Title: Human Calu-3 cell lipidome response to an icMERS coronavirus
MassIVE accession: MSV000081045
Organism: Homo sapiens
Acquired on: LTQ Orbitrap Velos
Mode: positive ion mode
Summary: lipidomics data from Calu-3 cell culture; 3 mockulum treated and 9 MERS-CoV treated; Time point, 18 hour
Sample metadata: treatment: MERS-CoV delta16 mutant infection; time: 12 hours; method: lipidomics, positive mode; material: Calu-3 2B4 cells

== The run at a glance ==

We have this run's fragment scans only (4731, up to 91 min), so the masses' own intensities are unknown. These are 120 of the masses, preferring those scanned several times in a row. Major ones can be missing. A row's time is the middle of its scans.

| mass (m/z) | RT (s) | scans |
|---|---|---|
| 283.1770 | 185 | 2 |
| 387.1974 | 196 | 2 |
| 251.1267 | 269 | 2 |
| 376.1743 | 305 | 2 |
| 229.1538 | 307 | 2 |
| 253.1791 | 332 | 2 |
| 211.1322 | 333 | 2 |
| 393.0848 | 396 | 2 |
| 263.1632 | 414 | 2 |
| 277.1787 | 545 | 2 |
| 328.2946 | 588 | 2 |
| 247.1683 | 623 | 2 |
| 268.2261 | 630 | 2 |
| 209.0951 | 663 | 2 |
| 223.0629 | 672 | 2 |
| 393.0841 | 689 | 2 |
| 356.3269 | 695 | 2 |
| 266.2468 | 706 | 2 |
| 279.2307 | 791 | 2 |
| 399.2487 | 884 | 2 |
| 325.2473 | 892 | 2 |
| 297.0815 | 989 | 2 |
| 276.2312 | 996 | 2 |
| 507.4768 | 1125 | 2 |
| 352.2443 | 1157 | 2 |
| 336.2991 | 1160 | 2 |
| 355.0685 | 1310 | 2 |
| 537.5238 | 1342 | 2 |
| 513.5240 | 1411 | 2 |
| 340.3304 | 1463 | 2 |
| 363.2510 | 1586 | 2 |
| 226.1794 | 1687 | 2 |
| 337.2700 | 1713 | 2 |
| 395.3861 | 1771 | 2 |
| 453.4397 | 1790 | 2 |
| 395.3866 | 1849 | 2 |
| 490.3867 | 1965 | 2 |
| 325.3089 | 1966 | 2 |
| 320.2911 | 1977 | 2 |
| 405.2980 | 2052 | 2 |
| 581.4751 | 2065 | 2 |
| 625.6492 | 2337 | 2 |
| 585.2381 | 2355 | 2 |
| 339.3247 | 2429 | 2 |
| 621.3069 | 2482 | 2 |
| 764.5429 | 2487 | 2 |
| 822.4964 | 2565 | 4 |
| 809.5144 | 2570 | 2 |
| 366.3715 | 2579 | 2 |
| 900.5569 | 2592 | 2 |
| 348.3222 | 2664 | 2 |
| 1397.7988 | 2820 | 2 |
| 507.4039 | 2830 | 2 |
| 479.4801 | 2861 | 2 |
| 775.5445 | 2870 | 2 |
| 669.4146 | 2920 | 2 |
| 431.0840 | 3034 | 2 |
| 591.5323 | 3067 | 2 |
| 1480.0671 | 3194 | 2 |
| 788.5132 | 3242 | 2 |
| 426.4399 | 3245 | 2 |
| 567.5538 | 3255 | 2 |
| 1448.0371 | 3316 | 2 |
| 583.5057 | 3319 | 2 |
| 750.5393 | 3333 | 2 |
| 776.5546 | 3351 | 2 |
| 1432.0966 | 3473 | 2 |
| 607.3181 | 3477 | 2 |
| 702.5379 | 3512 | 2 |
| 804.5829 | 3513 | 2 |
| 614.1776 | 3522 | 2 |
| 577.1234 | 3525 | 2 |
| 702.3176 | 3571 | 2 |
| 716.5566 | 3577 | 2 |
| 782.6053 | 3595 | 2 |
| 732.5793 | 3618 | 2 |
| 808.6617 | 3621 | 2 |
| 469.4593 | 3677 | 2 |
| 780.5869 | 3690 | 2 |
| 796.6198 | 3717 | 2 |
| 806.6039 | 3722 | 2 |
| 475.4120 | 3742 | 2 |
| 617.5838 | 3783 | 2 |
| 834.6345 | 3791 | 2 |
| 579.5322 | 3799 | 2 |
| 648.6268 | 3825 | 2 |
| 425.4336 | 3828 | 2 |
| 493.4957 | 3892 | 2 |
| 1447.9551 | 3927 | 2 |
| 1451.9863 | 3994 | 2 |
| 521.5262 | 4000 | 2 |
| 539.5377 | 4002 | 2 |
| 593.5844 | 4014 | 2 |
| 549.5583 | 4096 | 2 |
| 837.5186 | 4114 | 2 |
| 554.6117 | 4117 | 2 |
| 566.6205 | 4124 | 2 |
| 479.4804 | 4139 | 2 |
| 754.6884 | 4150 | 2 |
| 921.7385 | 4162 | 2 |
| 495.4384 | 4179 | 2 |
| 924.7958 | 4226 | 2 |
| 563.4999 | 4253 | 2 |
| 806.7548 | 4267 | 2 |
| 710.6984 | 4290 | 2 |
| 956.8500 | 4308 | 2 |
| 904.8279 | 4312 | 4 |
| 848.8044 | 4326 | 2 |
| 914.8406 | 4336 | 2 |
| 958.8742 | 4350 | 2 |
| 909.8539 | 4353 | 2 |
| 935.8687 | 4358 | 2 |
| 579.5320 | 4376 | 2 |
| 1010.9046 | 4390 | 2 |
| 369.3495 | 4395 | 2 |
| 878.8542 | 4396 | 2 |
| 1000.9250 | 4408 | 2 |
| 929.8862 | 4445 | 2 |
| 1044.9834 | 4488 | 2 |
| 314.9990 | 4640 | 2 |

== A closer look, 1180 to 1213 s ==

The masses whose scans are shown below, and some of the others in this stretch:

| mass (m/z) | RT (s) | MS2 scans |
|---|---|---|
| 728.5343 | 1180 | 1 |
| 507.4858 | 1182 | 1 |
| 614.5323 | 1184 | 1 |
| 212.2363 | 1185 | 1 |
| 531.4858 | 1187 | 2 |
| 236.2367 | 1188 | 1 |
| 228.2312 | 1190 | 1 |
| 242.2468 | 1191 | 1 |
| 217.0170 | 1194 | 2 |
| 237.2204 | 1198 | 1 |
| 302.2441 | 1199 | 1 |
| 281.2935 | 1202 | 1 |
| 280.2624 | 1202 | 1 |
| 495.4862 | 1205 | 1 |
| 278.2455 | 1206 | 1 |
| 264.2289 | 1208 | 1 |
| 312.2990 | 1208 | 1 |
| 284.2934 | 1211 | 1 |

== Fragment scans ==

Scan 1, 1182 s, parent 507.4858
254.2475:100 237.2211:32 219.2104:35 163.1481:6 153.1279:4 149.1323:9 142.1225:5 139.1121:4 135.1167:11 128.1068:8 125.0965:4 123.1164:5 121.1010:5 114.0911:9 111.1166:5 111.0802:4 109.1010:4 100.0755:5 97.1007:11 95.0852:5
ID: Fragment formulas: 254.2475 C16H32NO+, 237.2211 C16H29O+, 219.2104 C16H27+. Ion formula C32H63N2O2+; adduct and structure open. (p = 0.91)

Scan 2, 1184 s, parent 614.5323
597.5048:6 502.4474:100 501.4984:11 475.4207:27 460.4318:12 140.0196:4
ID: Tentative composition C36H72NO6+. A better scan would help confirm this. (p = 0.70)

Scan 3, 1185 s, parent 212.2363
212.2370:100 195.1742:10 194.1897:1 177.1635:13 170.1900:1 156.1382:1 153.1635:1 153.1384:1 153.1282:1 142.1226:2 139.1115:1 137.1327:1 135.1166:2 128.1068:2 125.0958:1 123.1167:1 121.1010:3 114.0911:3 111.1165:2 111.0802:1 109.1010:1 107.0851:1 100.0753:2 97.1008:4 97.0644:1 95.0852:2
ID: Small ions: 170.1900 C11H24N+, 153.1635 C11H21+, 111.1165 C8H15+, 97.1008 C7H13+.

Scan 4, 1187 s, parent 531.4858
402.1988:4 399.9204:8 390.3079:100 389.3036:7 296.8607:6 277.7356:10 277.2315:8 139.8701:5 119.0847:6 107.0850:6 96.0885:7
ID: Tentative composition C34H63N2O2+. A better scan would help confirm this.

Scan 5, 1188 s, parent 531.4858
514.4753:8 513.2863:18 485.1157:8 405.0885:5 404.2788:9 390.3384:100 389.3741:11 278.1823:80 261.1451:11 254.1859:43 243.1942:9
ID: Tentative composition C34H63N2O2+. A better scan would help confirm this. Some main peaks are unassigned, so the spectrum may be mixed.

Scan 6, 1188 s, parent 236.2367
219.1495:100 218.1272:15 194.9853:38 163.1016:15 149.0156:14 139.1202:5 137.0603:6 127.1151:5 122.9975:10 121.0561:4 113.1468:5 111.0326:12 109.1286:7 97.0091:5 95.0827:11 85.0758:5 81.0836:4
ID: Tentative composition C16H30N+. A better scan would help confirm this. Some main peaks are unassigned, so the spectrum may be mixed.

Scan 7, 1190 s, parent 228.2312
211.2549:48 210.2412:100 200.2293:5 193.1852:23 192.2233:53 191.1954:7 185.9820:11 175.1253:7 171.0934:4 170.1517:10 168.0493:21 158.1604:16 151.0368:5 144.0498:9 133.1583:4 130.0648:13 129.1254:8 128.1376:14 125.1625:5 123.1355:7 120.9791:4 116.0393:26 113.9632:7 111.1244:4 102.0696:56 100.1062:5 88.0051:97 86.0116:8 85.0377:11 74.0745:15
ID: Tentative composition C14H30NO+. Some main peaks are unassigned, so the spectrum may be mixed.

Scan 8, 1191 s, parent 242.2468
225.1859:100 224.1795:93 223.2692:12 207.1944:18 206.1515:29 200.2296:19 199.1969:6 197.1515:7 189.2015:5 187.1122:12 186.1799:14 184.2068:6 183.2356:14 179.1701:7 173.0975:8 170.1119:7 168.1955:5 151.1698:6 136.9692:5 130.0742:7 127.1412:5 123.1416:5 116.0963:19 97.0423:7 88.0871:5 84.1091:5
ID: Tentative composition C15H32NO+. A better scan would help confirm this. Some main peaks are unassigned, so the spectrum may be mixed.

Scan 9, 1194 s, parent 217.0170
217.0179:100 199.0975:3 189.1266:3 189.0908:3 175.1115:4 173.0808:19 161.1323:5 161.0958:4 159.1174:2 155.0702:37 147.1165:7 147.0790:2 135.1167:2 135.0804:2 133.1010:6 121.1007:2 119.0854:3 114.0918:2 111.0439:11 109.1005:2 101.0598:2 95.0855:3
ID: Small ions: 111.0439 C6H7O2+.

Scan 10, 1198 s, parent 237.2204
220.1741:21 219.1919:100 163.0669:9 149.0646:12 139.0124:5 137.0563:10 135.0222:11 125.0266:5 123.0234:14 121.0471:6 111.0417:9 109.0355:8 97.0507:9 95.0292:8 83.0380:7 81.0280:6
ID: Ion formula C16H29O+; adduct and structure open. A better scan would help confirm this. Some main peaks are unassigned, so the spectrum may be mixed.

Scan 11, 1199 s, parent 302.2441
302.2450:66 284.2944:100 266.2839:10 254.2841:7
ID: Ion formula C18H33NNaO+; adduct and structure open. This ion alone may not settle the call. Some main peaks are unassigned, so the spectrum may be mixed.

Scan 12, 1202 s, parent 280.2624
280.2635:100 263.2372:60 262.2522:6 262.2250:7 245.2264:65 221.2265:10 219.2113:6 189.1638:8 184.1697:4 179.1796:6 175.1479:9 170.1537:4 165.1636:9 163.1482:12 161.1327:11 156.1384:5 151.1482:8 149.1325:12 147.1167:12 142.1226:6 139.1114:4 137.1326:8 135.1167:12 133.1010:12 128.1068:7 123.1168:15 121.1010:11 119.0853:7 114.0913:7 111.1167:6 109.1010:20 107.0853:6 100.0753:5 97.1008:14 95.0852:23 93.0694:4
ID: Fragment formulas: 263.2372 C18H31O+, 245.2264 C18H29+. C18H34NO+; most likely C18H33NO as [M+H]+. No structure assigned. (p = 0.87)

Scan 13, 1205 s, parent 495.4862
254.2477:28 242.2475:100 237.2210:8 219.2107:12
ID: Fragment formulas: 254.2477 C16H32NO+, 242.2475 C15H32NO+, 219.2107 C16H27+. Tentative composition C31H63N2O2+. (p = 0.80).
Structure candidates for C31H62N2O2 [M+H]+, most likely first:
  N-[(pentadecanoylamino)methyl]pentadecanamide, CCCCCCCCCCCCCCC(=O)NCNC(=O)CCCCCCCCCCCCCC 0.24
  other 0.76

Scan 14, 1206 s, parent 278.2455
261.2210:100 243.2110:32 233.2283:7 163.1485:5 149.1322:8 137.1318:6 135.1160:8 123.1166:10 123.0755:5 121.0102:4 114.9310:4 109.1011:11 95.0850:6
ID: Ranked ion formulas (unconfirmed): C18H32NO+ 0.69. If right, neutral C18H31NO, [M+H]+. If C18H32NO+: fragment formulas: 261.2210 C18H29O+, 243.2110 C18H27+, 149.1322 C11H17+, 135.1160 C10H15+, 123.1166 C9H15+, 109.1011 C8H13+. Neutral losses: NH3 to 261.2210.

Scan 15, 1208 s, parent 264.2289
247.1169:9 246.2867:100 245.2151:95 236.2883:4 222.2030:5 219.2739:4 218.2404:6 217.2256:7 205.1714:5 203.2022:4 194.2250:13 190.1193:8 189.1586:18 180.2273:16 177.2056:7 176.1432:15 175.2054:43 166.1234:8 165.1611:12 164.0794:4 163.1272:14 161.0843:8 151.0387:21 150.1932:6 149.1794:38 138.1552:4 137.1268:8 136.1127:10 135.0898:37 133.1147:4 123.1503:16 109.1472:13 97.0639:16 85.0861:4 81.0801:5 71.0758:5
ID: Tentative composition C15H31NNaO+. This ion alone may not settle the call. Some main peaks are unassigned, so the spectrum may be mixed.

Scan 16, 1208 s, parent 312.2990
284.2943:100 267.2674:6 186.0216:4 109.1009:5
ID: Ranked ion formulas (unconfirmed): C18H38N3O+ 0.43.

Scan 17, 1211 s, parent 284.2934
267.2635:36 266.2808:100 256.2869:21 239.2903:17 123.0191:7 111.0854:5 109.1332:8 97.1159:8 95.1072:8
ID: Tentative composition C18H38NO+.

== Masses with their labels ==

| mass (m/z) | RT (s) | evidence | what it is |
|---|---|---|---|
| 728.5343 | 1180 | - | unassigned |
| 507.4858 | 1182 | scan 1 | C32H63N2O2+ |
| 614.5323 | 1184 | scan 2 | tentatively C36H72NO6+ |
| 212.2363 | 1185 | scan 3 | unassigned |
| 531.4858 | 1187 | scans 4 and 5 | tentatively C34H63N2O2+ |
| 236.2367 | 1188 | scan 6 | tentatively C16H30N+ (the spectrum may be mixed) |
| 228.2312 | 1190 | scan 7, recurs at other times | tentatively C14H30NO+ (the spectrum may be mixed) (perhaps background, or a peak's tail) |
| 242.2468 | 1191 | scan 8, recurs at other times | tentatively C15H32NO+ (the spectrum may be mixed) (perhaps background, or a peak's tail) |
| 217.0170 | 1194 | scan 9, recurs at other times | unassigned (perhaps background, or a peak's tail) |
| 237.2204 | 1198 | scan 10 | probably C16H29O+ (the spectrum may be mixed) |
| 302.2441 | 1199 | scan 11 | probably C18H33NNaO+ (the spectrum may be mixed) |
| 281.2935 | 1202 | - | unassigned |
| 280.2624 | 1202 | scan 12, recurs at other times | probably C18H33NO [M+H]+ (perhaps background, or a peak's tail) |
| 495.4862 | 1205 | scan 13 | tentatively C31H63N2O2+ |
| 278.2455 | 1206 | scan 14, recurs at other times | unassigned (perhaps background, or a peak's tail) |
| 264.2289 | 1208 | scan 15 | tentatively C15H31NNaO+ (the spectrum may be mixed) |
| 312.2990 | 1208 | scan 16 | unassigned |
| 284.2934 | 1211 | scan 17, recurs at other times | tentatively C18H38NO+ (perhaps background, or a peak's tail) |